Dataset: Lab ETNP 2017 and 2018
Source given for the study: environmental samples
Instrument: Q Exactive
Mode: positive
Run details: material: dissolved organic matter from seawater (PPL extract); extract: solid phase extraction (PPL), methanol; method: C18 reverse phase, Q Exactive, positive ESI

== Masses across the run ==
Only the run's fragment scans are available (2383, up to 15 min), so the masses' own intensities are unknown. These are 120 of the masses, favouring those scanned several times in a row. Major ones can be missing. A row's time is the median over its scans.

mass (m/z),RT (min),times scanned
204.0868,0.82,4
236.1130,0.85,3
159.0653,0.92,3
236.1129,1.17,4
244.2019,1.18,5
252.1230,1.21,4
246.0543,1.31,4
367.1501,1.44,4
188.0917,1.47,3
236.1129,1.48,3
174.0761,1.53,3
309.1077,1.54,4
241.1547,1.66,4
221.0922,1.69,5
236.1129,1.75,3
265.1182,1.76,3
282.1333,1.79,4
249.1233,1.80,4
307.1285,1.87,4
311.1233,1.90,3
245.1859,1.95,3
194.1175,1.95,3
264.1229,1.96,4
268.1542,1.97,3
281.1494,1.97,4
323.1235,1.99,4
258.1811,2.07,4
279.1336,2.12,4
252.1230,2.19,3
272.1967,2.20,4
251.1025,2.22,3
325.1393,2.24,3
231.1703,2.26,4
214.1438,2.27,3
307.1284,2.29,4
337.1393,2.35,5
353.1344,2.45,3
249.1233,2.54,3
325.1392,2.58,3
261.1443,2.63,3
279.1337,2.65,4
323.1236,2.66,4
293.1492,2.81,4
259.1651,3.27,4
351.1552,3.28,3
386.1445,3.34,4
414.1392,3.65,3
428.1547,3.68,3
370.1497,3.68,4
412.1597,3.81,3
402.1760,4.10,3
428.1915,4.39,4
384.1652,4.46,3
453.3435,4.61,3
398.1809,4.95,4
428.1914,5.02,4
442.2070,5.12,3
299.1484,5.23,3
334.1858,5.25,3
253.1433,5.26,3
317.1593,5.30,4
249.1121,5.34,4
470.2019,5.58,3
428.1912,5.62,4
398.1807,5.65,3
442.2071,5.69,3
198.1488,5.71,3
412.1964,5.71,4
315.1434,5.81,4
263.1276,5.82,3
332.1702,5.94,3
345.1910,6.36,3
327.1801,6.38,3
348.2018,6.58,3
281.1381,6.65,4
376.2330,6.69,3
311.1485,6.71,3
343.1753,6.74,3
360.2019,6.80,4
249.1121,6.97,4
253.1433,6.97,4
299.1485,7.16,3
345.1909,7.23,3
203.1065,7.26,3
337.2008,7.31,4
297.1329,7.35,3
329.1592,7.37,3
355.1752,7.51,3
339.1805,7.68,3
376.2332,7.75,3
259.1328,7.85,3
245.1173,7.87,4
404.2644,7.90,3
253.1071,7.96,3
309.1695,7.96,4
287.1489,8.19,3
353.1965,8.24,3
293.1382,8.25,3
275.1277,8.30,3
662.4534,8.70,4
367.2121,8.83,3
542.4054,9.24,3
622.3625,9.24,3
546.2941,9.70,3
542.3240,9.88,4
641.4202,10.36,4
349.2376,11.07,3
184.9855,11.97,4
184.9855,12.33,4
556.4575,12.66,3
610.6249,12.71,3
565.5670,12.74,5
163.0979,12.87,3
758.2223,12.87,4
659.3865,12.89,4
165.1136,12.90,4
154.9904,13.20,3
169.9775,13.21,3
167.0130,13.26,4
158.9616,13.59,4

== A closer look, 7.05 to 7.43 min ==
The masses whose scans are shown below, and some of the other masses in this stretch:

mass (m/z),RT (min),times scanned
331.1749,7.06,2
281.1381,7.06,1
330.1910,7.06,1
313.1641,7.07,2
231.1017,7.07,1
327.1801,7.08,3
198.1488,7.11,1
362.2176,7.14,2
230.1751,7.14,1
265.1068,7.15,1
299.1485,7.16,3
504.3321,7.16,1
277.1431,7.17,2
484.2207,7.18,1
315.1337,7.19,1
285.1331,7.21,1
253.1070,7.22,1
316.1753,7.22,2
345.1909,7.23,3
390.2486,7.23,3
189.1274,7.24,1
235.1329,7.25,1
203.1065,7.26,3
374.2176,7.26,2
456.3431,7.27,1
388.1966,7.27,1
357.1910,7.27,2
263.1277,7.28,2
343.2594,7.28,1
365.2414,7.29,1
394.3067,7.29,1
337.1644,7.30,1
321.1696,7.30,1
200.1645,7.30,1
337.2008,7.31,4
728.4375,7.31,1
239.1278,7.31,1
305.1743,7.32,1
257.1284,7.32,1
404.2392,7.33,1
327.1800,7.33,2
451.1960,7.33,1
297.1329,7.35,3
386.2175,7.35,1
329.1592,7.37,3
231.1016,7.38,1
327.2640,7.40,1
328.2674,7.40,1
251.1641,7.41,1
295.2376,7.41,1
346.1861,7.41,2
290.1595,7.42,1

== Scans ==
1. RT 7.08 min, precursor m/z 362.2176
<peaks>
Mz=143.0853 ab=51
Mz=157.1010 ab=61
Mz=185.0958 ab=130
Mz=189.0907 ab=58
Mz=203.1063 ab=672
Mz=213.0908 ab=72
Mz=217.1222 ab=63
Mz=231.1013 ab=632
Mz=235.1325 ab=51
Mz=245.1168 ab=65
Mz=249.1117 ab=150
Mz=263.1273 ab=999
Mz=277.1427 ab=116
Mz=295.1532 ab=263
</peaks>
Likely formula C17H28O7 ([M+NH4]+, ion C17H32NO7+). Estimated probability 0.97.
Annotated peaks: 295.1532 C16H23O5+ | 277.1427 C16H21O4+ | 263.1273 C15H19O4+ | 249.1117 C14H17O4+ | 245.1168 C15H17O3+ | 235.1325 C14H19O3+ | 231.1013 C14H15O3+ | 217.1222 C14H17O2+ | 189.0907 C12H13O2+ | 185.0958 C13H13O+ | 157.1010 C12H13+ | 143.0853 C11H11+

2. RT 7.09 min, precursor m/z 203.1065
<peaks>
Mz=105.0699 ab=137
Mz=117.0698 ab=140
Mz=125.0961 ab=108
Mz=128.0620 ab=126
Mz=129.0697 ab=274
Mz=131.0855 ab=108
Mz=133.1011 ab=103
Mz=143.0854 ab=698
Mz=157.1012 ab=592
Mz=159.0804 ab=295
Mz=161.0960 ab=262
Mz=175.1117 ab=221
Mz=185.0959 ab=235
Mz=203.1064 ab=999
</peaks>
Composition C13H15O2+; not identified further. Estimated probability 1.00.
Annotated peaks: 203.1064 precursor | 185.0959 C13H13O+ loss of H2O | 175.1117 C12H15O+ loss of CO | 161.0960 C11H13O+ loss of C2H2O | 159.0804 C11H11O+ loss of C2H4O | 157.1012 C12H13+ loss of CH2O2 | 143.0854 C11H11+ loss of C2H4O2 | 133.1011 C10H13+ loss of C3H2O2 | 131.0855 C10H11+ loss of C3H4O2 | 129.0697 C10H9+ loss of C3H6O2 | 128.0620 C10H8+• | 117.0698 C9H9+ loss of C4H6O2 | 105.0699 C8H9+ loss of C5H6O2

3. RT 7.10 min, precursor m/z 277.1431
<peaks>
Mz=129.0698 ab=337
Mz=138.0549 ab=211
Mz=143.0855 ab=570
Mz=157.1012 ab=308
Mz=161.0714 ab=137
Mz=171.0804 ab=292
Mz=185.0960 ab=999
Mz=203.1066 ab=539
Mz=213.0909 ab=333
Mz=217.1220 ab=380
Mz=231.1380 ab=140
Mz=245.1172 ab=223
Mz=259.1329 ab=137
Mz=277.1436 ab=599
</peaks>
Composition C16H21O4+; not identified further. Estimated probability 1.00.
Annotated peaks: 277.1436 precursor | 259.1329 C16H19O3+ loss of H2O | 245.1172 C15H17O3+ loss of CH4O | 231.1380 C15H19O2+ loss of CH2O2 | 217.1220 C14H17O2+ loss of C2H4O2 | 213.0909 C14H13O2+ | 203.1066 C13H15O2+ loss of C3H6O2 | 185.0960 C13H13O+ loss of C3H8O3 | 171.0804 C12H11O+ loss of C4H10O3 | 157.1012 C12H13+ loss of C4H8O4 | 143.0855 C11H11+ loss of C5H10O4 | 129.0698 C10H9+ loss of C6H12O4

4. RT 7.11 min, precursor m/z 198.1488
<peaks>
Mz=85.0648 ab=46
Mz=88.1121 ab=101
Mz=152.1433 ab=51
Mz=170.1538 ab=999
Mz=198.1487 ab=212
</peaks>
Composition C11H20NO2+; not identified further. May be an in-source fragment. Estimated probability 1.00.
Annotated peaks: 198.1487 precursor | 170.1538 C10H20NO+ loss of CO | 152.1433 C10H18N+ loss of CH2O2 | 88.1121 C5H14N+ loss of C6H6O2 | 85.0648 C5H9O+ loss of C6H11NO

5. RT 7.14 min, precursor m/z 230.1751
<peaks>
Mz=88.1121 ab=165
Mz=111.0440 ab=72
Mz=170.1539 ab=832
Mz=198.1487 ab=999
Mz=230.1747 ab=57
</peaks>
Likely formula C12H23NO3 ([M+H]+, ion C12H24NO3+). Estimated probability 1.00. Likely class: Fatty Acyls.
Annotated peaks: 230.1747 precursor | 198.1487 C11H20NO2+ loss of CH4O | 170.1539 C10H20NO+ loss of C2H4O2 | 111.0440 C6H7O2+ | 88.1121 C5H14N+ loss of C7H10O3

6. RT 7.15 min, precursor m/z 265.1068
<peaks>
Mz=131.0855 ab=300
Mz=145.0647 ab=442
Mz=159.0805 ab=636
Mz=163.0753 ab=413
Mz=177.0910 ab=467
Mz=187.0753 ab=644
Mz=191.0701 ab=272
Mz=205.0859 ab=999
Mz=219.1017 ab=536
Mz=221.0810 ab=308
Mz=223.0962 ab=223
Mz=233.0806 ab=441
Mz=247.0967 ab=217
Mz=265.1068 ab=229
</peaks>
Composition C14H17O5+; not identified further. Estimated probability 0.99.
Annotated peaks: 265.1068 precursor | 247.0967 C14H15O4+ loss of H2O | 233.0806 C13H13O4+ loss of CH4O | 223.0962 C12H15O4+ loss of C2H2O | 221.0810 C12H13O4+ loss of C2H4O | 219.1017 C13H15O3+ loss of CH2O2 | 205.0859 C12H13O3+ loss of C2H4O2 | 191.0701 C11H11O3+ loss of C3H6O2 | 187.0753 C12H11O2+ loss of C2H6O3 | 177.0910 C11H13O2+ loss of C3H4O3 | 163.0753 C10H11O2+ loss of C4H6O3 | 159.0805 C11H11O+ loss of C3H6O4 | 145.0647 C10H9O+ loss of C4H8O4 | 131.0855 C10H11+ loss of C4H6O5

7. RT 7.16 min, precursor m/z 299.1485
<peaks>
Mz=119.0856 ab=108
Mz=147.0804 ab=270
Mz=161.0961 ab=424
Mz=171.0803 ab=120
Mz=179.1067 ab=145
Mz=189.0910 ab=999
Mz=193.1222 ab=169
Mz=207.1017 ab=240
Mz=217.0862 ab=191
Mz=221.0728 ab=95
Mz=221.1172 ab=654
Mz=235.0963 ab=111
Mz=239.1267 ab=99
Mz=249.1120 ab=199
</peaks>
Composition C15H23O6+; not identified further. Estimated probability 1.00.
Annotated peaks: 249.1120 C14H17O4+ | 239.1267 C13H19O4+ loss of C2H4O2 | 235.0963 C13H15O4+ | 221.1172 C13H17O3+ loss of C2H6O3 | 217.0862 C13H13O3+ | 207.1017 C12H15O3+ loss of C3H8O3 | 193.1222 C12H17O2+ loss of C3H6O4 | 189.0910 C12H13O2+ | 179.1067 C11H15O2+ loss of C4H8O4 | 171.0803 C12H11O+ | 161.0961 C11H13O+ loss of C4H10O5 | 147.0804 C10H11O+ loss of C5H12O5 | 119.0856 C9H11+ loss of C6H12O6

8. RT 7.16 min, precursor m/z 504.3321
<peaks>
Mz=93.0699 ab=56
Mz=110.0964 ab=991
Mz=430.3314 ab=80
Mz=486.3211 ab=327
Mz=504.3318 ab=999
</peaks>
Composition C29H46NO6+; not identified further. Estimated probability 0.99.
Annotated peaks: 504.3318 precursor | 486.3211 C29H44NO5+ loss of H2O | 430.3314 C27H44NO3+ loss of C2H2O3 | 110.0964 C7H12N+ | 93.0699 C7H9+

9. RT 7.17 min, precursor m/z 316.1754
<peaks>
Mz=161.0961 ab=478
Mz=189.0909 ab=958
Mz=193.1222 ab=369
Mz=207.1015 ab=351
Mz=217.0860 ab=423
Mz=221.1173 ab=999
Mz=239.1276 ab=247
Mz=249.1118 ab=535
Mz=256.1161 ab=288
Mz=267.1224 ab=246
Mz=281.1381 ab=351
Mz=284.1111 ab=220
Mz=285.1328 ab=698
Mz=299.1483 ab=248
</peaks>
Likely formula C15H22O6 ([M+NH4]+, ion C15H26NO6+). Estimated probability 0.97.
Annotated peaks: 299.1483 C15H23O6+ loss of NH3 | 285.1328 C14H21O6+ loss of CH5N | 281.1381 C15H21O5+ loss of H2O + NH3 | 267.1224 C14H19O5+ | 249.1118 C14H17O4+ | 239.1276 C13H19O4+ loss of C2H7NO2 | 221.1173 C13H17O3+ | 217.0860 C13H13O3+ | 207.1015 C12H15O3+ | 193.1222 C12H17O2+ loss of C3H9NO4 | 189.0909 C12H13O2+ | 161.0961 C11H13O+

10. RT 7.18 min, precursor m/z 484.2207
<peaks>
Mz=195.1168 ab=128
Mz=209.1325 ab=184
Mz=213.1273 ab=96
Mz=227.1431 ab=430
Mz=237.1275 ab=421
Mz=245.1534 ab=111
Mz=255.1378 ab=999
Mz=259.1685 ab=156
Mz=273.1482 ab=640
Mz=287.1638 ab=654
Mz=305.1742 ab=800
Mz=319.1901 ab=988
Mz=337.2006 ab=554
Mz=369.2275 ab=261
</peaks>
Tentative formulas, best first: C22H35N3O7P+ 0.48. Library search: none.

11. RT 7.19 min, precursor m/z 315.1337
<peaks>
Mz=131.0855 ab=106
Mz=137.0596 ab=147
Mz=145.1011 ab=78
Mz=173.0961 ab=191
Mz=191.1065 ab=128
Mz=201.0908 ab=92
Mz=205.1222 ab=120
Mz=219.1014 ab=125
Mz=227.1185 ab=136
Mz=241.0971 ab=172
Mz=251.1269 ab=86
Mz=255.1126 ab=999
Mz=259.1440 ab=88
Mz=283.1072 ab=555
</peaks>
Likely formula C17H18N2O4 ([M+H]+, ion C17H19N2O4+). Estimated probability 0.73.
Annotated peaks: 283.1072 C16H15N2O3+ loss of CH4O | 259.1440 C15H19N2O2+ loss of C2O2 | 255.1126 C15H15N2O2+ loss of C2H4O2 | 241.0971 C14H13N2O2+ loss of C3H6O2 | 227.1185 C14H15N2O+ loss of C3H4O3 | 219.1014 C13H15O3+ loss of C4H4N2O | 205.1222 C13H17O2+ loss of C4H2N2O2 | 201.0908 C13H13O2+ loss of C4H6N2O2 | 191.1065 C12H15O2+ loss of C5H4N2O2 | 173.0961 C12H13O+ loss of C5H6N2O3 | 145.1011 C11H13+ loss of C6H6N2O4 | 137.0596 C8H9O2+ loss of C9H10N2O2 | 131.0855 C10H11+ loss of C7H8N2O4

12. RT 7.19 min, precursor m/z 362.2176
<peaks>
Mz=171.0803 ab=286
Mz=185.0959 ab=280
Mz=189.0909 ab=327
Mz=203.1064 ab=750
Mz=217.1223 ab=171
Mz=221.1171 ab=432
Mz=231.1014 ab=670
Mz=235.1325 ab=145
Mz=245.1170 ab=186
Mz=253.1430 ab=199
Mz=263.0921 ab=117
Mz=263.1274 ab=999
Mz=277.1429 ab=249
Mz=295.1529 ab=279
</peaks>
Likely formula C17H28O7 ([M+NH4]+, ion C17H32NO7+). Estimated probability 0.96.
Annotated peaks: 295.1529 C16H23O5+ | 277.1429 C16H21O4+ | 263.1274 C15H19O4+ | 253.1430 C14H21O4+ | 245.1170 C15H17O3+ | 235.1325 C14H19O3+ | 231.1014 C14H15O3+ | 217.1223 C14H17O2+ | 189.0909 C12H13O2+ | 185.0959 C13H13O+ | 171.0803 C12H11O+

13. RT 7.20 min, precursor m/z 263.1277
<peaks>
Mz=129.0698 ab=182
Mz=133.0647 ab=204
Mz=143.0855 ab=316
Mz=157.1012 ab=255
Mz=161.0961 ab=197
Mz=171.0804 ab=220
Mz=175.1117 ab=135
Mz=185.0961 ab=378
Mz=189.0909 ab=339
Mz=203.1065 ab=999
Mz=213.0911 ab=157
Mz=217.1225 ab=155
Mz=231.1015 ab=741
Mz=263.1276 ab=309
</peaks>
Appears at about the same time as scan 9, and the two masses fit one molecule, C15H22O6, as [M+NH4]+ there and [M+H-2H2O]+ here. The ion is then C15H19O4+.
Annotated peaks: 263.1276 precursor | 231.1015 C14H15O3+ loss of CH4O | 217.1225 C14H17O2+ loss of CH2O2 | 213.0911 C14H13O2+ | 203.1065 C13H15O2+ loss of C2H4O2 | 189.0909 C12H13O2+ loss of C3H6O2 | 185.0961 C13H13O+ loss of C2H6O3 | 175.1117 C12H15O+ loss of C3H4O3 | 171.0804 C12H11O+ loss of C3H8O3 | 161.0961 C11H13O+ loss of C4H6O3 | 157.1012 C12H13+ loss of C3H6O4 | 143.0855 C11H11+ loss of C4H8O4 | 133.0647 C9H9O+ loss of C6H10O3 | 129.0698 C10H9+ loss of C5H10O4

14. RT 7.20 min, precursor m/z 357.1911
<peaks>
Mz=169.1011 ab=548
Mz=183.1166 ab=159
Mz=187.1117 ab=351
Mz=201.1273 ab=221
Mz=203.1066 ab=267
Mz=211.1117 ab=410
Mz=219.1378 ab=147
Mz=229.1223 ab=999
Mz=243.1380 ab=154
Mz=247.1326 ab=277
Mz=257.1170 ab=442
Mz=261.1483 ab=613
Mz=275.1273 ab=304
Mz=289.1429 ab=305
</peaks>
Likely formula C18H28O7 ([M+H]+, ion C18H29O7+). Estimated probability 0.99.
Annotated peaks: 289.1429 C17H21O4+ | 275.1273 C16H19O4+ | 261.1483 C16H21O3+ | 257.1170 C16H17O3+ | 247.1326 C15H19O3+ | 243.1380 C16H19O2+ | 229.1223 C15H17O2+ | 219.1378 C14H19O2+ loss of C4H10O5 | 211.1117 C15H15O+ | 187.1117 C13H15O+ | 183.1166 C14H15+ | 169.1011 C13H13+

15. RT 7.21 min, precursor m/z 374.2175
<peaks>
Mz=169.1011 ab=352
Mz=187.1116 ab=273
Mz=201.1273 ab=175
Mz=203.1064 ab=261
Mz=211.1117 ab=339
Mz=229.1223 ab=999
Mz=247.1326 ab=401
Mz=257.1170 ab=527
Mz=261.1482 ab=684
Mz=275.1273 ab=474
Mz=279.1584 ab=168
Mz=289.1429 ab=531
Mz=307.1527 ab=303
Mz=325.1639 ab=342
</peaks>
Likely formula C18H28O7 ([M+NH4]+, ion C18H32NO7+). Estimated probability 1.00.
Annotated peaks: 325.1639 C17H25O6+ | 307.1527 C17H23O5+ | 289.1429 C17H21O4+ | 279.1584 C16H23O4+ | 275.1273 C16H19O4+ | 261.1482 C16H21O3+ | 257.1170 C16H17O3+ | 247.1326 C15H19O3+ | 229.1223 C15H17O2+ | 211.1117 C15H15O+ | 203.1064 C13H15O2+ | 201.1273 C14H17O+ | 187.1116 C13H15O+ | 169.1011 C13H13+

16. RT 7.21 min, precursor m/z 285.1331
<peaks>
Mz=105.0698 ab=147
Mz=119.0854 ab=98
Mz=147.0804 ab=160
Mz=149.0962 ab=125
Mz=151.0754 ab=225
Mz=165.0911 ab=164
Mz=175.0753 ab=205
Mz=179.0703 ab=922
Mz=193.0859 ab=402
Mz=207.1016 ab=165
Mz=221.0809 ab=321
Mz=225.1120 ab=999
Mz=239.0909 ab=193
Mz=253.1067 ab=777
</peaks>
Likely formula C14H20O6 ([M+H]+, ion C14H21O6+). Estimated probability 0.99.
Annotated peaks: 253.1067 C13H17O5+ loss of CH4O | 239.0909 C12H15O5+ loss of C2H6O | 225.1120 C12H17O4+ loss of C2H4O2 | 221.0809 C12H13O4+ | 207.1016 C12H15O3+ loss of C2H6O3 | 193.0859 C11H13O3+ loss of C3H8O3 | 179.0703 C10H11O3+ loss of C4H10O3 | 175.0753 C11H11O2+ | 165.0911 C10H13O2+ loss of C4H8O4 | 151.0754 C9H11O2+ loss of C5H10O4 | 149.0962 C10H13O+ loss of C4H8O5 | 147.0804 C10H11O+ loss of C4H10O5 | 119.0854 C9H11+ loss of C5H10O6 | 105.0698 C8H9+ loss of C6H12O6

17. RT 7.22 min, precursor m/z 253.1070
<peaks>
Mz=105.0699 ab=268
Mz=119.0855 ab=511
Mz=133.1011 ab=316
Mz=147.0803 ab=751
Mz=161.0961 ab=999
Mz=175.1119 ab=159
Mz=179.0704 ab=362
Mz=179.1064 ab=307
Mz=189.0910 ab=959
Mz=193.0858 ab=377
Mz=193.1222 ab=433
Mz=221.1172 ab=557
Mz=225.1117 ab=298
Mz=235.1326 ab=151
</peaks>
Composition C13H17O5+; not identified further. Estimated probability 1.00.
Annotated peaks: 225.1117 C12H17O4+ loss of CO | 193.0858 C11H13O3+ loss of C2H4O2 | 189.0910 C12H13O2+ loss of CH2O2 + H2O | 179.1064 C11H15O2+ loss of C2H2O3 | 179.0704 C10H11O3+ loss of C3H6O2 | 175.1119 C12H15O+ loss of CH2O4 | 161.0961 C11H13O+ loss of C2H4O4 | 147.0803 C10H11O+ loss of C3H6O4 | 133.1011 C10H13+ loss of C3H4O5 | 119.0855 C9H11+ loss of C4H6O5 | 105.0699 C8H9+ loss of C5H8O5

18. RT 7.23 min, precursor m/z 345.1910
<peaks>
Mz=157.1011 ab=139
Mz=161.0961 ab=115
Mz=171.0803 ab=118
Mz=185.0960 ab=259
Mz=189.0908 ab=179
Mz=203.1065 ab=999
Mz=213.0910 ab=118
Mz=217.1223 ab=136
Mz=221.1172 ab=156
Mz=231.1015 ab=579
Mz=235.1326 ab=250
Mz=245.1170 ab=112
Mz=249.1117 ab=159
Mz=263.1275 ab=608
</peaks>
Likely formula C17H28O7 ([M+H]+, ion C17H29O7+). Estimated probability 0.88.
Annotated peaks: 263.1275 C15H19O4+ | 249.1117 C14H17O4+ | 245.1170 C15H17O3+ | 235.1326 C14H19O3+ | 231.1015 C14H15O3+ | 217.1223 C14H17O2+ | 213.0910 C14H13O2+ | 189.0908 C12H13O2+ | 185.0960 C13H13O+ | 171.0803 C12H11O+ | 161.0961 C11H13O+ | 157.1011 C12H13+

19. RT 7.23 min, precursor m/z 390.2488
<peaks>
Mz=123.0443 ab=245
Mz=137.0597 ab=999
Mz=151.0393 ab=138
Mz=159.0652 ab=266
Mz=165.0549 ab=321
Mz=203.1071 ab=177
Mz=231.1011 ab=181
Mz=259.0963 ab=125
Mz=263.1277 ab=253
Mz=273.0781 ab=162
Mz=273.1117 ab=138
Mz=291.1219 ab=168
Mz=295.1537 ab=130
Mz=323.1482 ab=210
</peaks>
By mass alone: 159.0652 C7H11O4+, 123.0443 C7H7O2+. No confident formula. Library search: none.

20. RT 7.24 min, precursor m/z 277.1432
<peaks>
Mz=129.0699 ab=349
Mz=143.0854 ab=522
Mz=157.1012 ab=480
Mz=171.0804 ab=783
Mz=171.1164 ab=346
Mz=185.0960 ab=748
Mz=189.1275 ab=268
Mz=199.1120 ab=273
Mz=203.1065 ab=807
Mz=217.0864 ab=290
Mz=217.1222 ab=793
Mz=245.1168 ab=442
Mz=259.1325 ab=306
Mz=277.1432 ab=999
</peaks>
Composition C16H21O4+; not identified further. Estimated probability 1.00.
Annotated peaks: 277.1432 precursor | 259.1325 C16H19O3+ loss of H2O | 245.1168 C15H17O3+ loss of CH4O | 217.1222 C14H17O2+ loss of C2H4O2 | 217.0864 C13H13O3+ loss of C3H8O | 203.1065 C13H15O2+ loss of C3H6O2 | 199.1120 C14H15O+ loss of C2H6O3 | 189.1275 C13H17O+ loss of C3H4O3 | 185.0960 C13H13O+ loss of C3H8O3 | 171.1164 C13H15+ loss of C3H6O4 | 171.0804 C12H11O+ loss of C4H10O3 | 157.1012 C12H13+ loss of C4H8O4 | 143.0854 C11H11+ loss of C5H10O4 | 129.0699 C10H9+ loss of C6H12O4

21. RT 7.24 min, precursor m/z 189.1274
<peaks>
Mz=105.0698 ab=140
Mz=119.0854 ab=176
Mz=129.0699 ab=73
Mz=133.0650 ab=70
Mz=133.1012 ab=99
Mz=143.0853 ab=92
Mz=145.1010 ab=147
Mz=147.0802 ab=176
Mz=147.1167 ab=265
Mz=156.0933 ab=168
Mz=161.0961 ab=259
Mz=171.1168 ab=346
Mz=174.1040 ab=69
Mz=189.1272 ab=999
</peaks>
Composition C13H17O+; not identified further. Estimated probability 1.00.
Annotated peaks: 189.1272 precursor | 174.1040 C12H14O+• | 171.1168 C13H15+ loss of H2O | 161.0961 C11H13O+ loss of C2H4 | 156.0933 C12H12+• | 147.1167 C11H15+ loss of C2H2O | 147.0802 C10H11O+ loss of C3H6 | 145.1010 C11H13+ loss of C2H4O | 143.0853 C11H11+ loss of C2H6O | 133.1012 C10H13+ loss of C3H4O | 133.0650 C9H9O+ loss of C4H8 | 129.0699 C10H9+ loss of C3H8O | 119.0854 C9H11+ loss of C4H6O | 105.0698 C8H9+ loss of C5H8O

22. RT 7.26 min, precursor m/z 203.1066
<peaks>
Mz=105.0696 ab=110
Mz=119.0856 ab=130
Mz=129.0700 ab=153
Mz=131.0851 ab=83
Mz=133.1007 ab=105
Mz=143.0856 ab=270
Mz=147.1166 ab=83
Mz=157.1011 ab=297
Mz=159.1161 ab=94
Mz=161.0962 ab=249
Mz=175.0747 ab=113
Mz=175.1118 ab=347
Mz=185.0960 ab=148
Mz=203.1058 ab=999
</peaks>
Composition C13H15O2+; not identified further. Estimated probability 1.00.
Annotated peaks: 203.1058 precursor | 185.0960 C13H13O+ loss of H2O | 175.1118 C12H15O+ loss of CO | 175.0747 C11H11O2+ loss of C2H4 | 161.0962 C11H13O+ loss of C2H2O | 159.1161 C12H15+ loss of CO2 | 157.1011 C12H13+ loss of CH2O2 | 147.1166 C11H15+ loss of C2O2 | 143.0856 C11H11+ loss of C2H4O2 | 133.1007 C10H13+ loss of C3H2O2 | 131.0851 C10H11+ loss of C3H4O2 | 129.0700 C10H9+ loss of C3H6O2 | 119.0856 C9H11+ loss of C4H4O2 | 105.0696 C8H9+ loss of C5H6O2

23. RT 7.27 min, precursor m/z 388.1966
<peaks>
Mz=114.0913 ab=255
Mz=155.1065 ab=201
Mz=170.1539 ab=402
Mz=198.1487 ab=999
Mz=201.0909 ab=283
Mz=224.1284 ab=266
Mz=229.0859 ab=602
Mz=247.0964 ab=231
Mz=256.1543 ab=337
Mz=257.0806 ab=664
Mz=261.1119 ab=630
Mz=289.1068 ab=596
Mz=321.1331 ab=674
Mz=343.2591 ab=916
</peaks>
Tentative composition C18H30NO8+. Estimated probability 0.57.
Annotated peaks: 321.1331 C17H21O6+ | 289.1068 C16H17O5+ | 261.1119 C15H17O4+ | 257.0806 C15H13O4+ | 256.1543 C13H22NO4+ loss of C5H8O4 | 224.1284 C12H18NO3+ loss of C6H12O5 | 201.0909 C13H13O2+ | 198.1487 C11H20NO2+ loss of C7H10O6 | 170.1539 C10H20NO+ | 155.1065 C9H15O2+

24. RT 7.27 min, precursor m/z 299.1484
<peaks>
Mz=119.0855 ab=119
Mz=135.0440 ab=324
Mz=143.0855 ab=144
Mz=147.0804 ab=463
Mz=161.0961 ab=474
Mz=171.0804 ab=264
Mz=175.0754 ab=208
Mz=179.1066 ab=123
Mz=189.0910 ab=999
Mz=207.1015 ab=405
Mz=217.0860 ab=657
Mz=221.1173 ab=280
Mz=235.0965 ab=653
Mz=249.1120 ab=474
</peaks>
Elutes with scan 9, and the two masses fit one molecule, C15H22O6, as [M+NH4]+ there and [M+H]+ here. The ion is then C15H23O6+.
Annotated peaks: 249.1120 C14H17O4+ | 235.0965 C13H15O4+ | 221.1173 C13H17O3+ loss of C2H6O3 | 217.0860 C13H13O3+ | 207.1015 C12H15O3+ loss of C3H8O3 | 189.0910 C12H13O2+ | 179.1066 C11H15O2+ loss of C4H8O4 | 171.0804 C12H11O+ | 161.0961 C11H13O+ loss of C4H10O5 | 147.0804 C10H11O+ loss of C5H12O5 | 143.0855 C11H11+ | 135.0440 C8H7O2+ loss of C7H16O4 | 119.0855 C9H11+ loss of C6H12O6

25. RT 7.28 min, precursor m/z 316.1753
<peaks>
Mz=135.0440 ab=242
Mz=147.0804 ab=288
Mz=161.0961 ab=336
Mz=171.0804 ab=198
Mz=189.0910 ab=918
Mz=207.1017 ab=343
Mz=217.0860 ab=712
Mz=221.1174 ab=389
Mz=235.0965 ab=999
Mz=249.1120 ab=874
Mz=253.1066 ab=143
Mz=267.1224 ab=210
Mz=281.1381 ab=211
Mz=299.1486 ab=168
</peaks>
Likely formula C15H22O6 ([M+NH4]+, ion C15H26NO6+). Estimated probability 0.98.
Annotated peaks: 299.1486 C15H23O6+ loss of NH3 | 281.1381 C15H21O5+ loss of H2O + NH3 | 267.1224 C14H19O5+ | 253.1066 C13H17O5+ | 249.1120 C14H17O4+ | 235.0965 C13H15O4+ | 221.1174 C13H17O3+ | 217.0860 C13H13O3+ | 207.1017 C12H15O3+ | 189.0910 C12H13O2+ | 171.0804 C12H11O+ | 161.0961 C11H13O+ | 147.0804 C10H11O+ | 135.0440 C8H7O2+

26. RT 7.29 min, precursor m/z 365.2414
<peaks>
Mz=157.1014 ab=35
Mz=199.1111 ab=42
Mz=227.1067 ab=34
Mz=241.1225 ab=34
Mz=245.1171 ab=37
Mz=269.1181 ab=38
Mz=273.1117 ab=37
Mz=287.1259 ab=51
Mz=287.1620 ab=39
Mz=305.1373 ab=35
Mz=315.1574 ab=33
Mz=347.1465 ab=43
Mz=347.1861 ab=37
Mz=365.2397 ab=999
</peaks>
Composition C18H34N2NaO4+; not identified further. Another ion of the same compound would help confirm this.

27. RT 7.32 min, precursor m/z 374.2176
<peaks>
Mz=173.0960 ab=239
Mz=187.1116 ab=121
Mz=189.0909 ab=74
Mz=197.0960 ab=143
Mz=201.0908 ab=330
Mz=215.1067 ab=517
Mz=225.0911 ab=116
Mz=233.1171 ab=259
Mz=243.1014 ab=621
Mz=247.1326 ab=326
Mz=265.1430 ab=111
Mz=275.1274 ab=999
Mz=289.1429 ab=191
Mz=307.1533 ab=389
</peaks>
Likely formula C18H28O7 ([M+NH4]+, ion C18H32NO7+). Estimated probability 0.98.
Annotated peaks: 307.1533 C17H23O5+ | 289.1429 C17H21O4+ | 275.1274 C16H19O4+ | 265.1430 C15H21O4+ | 247.1326 C15H19O3+ | 243.1014 C15H15O3+ | 201.0908 C13H13O2+ | 197.0960 C14H13O+ | 189.0909 C12H13O2+ | 187.1116 C13H15O+ | 173.0960 C12H13O+

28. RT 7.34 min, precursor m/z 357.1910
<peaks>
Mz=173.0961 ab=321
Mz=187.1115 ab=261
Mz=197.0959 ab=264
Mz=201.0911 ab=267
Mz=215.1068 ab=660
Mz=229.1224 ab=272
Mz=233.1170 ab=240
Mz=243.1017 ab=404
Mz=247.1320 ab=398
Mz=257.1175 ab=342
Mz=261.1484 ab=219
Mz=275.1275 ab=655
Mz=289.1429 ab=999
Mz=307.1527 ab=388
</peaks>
Likely formula C18H28O7 ([M+H]+, ion C18H29O7+). Estimated probability 0.83.
Annotated peaks: 307.1527 C17H23O5+ | 289.1429 C17H21O4+ | 275.1275 C16H19O4+ | 261.1484 C16H21O3+ | 257.1175 C16H17O3+ | 247.1320 C15H19O3+ | 243.1017 C15H15O3+ | 229.1224 C15H17O2+ | 187.1115 C13H15O+ | 173.0961 C12H13O+

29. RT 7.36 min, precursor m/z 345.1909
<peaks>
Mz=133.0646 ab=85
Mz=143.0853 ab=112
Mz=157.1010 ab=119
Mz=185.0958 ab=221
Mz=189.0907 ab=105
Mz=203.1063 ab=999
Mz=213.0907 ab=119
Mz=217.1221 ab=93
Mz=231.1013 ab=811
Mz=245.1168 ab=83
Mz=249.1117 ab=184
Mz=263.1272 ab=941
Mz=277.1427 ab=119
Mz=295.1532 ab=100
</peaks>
Likely formula C17H28O7 ([M+H]+, ion C17H29O7+). Estimated probability 0.88.
Annotated peaks: 295.1532 C16H23O5+ | 277.1427 C16H21O4+ | 263.1272 C15H19O4+ | 249.1117 C14H17O4+ | 245.1168 C15H17O3+ | 231.1013 C14H15O3+ | 217.1221 C14H17O2+ | 213.0907 C14H13O2+ | 189.0907 C12H13O2+ | 185.0958 C13H13O+ | 157.1010 C12H13+ | 143.0853 C11H11+ | 133.0646 C9H9O+

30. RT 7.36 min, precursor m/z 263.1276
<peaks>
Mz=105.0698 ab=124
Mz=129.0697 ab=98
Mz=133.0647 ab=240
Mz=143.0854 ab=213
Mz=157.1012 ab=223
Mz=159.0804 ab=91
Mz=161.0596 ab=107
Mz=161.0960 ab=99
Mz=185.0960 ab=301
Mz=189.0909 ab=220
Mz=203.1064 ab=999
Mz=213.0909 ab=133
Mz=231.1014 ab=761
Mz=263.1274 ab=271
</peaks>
Comes out with scan 9, and together they fit one molecule, C15H22O6, as [M+NH4]+ there and [M+H-2H2O]+ here. The ion is then C15H19O4+.
Annotated peaks: 263.1274 precursor | 231.1014 C14H15O3+ loss of CH4O | 213.0909 C14H13O2+ | 203.1064 C13H15O2+ loss of C2H4O2 | 189.0909 C12H13O2+ loss of C3H6O2 | 185.0960 C13H13O+ loss of C2H6O3 | 161.0960 C11H13O+ loss of C4H6O3 | 161.0596 C10H9O2+ loss of C5H10O2 | 159.0804 C11H11O+ loss of C4H8O3 | 157.1012 C12H13+ loss of C3H6O4 | 143.0854 C11H11+ loss of C4H8O4 | 133.0647 C9H9O+ loss of C6H10O3 | 105.0698 C8H9+ loss of C7H10O4

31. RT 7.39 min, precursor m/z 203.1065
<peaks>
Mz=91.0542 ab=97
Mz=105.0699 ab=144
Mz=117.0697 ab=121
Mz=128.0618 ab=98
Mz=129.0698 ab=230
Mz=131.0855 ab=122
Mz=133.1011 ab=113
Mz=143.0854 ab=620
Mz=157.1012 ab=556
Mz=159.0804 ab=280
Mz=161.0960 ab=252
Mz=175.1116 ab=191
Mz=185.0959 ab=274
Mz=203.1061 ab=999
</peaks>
Composition C13H15O2+; not identified further. Estimated probability 1.00.
Annotated peaks: 203.1061 precursor | 185.0959 C13H13O+ loss of H2O | 175.1116 C12H15O+ loss of CO | 161.0960 C11H13O+ loss of C2H2O | 159.0804 C11H11O+ loss of C2H4O | 157.1012 C12H13+ loss of CH2O2 | 143.0854 C11H11+ loss of C2H4O2 | 133.1011 C10H13+ loss of C3H2O2 | 131.0855 C10H11+ loss of C3H4O2 | 129.0698 C10H9+ loss of C3H6O2 | 128.0618 C10H8+• | 117.0697 C9H9+ loss of C4H6O2 | 105.0699 C8H9+ loss of C5H6O2 | 91.0542 C7H7+ loss of C6H8O2

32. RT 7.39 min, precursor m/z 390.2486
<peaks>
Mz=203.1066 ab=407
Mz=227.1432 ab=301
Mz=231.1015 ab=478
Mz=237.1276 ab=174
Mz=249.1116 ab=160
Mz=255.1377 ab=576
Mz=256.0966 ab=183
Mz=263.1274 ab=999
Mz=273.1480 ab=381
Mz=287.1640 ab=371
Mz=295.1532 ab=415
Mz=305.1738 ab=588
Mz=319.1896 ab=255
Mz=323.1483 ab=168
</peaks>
Tentative formulas, best first: C19H36NO7+ 0.18. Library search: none.

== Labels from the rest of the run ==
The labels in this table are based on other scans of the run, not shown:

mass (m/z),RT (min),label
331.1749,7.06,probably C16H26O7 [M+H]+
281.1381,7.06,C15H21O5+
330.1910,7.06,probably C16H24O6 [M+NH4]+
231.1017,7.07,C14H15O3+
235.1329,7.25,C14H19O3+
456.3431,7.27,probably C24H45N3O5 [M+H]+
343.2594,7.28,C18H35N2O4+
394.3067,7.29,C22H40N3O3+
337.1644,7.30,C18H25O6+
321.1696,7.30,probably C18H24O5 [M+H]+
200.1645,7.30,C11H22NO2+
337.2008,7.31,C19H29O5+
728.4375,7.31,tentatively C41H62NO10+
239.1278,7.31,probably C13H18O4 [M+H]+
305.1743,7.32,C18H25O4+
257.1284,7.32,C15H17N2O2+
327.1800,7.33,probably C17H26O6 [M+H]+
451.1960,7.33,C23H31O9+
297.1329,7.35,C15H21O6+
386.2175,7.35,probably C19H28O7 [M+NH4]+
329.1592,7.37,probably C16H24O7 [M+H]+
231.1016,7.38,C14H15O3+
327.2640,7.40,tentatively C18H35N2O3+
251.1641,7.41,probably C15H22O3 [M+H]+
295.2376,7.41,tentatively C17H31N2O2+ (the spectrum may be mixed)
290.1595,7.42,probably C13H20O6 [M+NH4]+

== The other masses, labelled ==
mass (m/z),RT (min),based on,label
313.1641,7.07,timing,probably [M+H]+ of the molecule that gives 330.1910 (C16H24O6)
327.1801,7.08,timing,probably [M+H-H2O]+ of the molecule that gives 362.2176 (C17H28O7)
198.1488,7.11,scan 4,C11H20NO2+
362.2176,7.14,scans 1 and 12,probably C17H28O7 [M+NH4]+
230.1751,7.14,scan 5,probably C12H23NO3 [M+H]+
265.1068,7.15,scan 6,C14H17O5+
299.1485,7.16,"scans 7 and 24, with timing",probably [M+H]+ of the molecule that gives 316.1753 (C15H22O6)
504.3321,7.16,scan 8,C29H46NO6+
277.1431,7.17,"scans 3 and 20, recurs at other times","C16H21O4+ (perhaps background, or a peak's tail)"
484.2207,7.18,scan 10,no label
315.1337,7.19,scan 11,probably C17H18N2O4 [M+H]+
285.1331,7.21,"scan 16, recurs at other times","probably C14H20O6 [M+H]+ (perhaps background, or a peak's tail)"
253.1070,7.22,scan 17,C13H17O5+
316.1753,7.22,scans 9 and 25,probably C15H22O6 [M+NH4]+
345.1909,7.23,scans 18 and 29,probably C17H28O7 [M+H]+
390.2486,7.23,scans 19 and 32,no label
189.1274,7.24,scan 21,C13H17O+
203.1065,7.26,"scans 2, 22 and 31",C13H15O2+
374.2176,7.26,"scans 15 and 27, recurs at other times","probably C18H28O7 [M+NH4]+ (perhaps background, or a peak's tail)"
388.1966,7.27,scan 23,tentatively C18H30NO8+
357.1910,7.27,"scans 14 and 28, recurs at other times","probably C18H28O7 [M+H]+ (perhaps background, or a peak's tail)"
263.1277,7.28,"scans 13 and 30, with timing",probably [M+H-2H2O]+ of the molecule that gives 316.1753 (C15H22O6)
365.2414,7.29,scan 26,probably C18H34N2NaO4+
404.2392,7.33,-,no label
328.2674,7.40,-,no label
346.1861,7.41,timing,probably [M+NH4]+ of the molecule that gives 329.1592 (C16H24O7)

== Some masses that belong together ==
- At 7.06 min, 2 masses probably come from one molecule, C16H24O6: 330.1910 [M+NH4]+ and 313.1641 [M+H]+.
- At 7.14 min, 2 masses probably come from one molecule, C17H28O7: 362.2176 [M+NH4]+ and 327.1801 [M+H-H2O]+.
- At 7.22 min, 3 masses probably come from one molecule, C15H22O6: 316.1753 [M+NH4]+, 299.1485 [M+H]+ and 263.1277 [M+H-2H2O]+.
- At 7.37 min, 2 masses probably come from one molecule, C16H24O7: 329.1592 [M+H]+ and 346.1861 [M+NH4]+.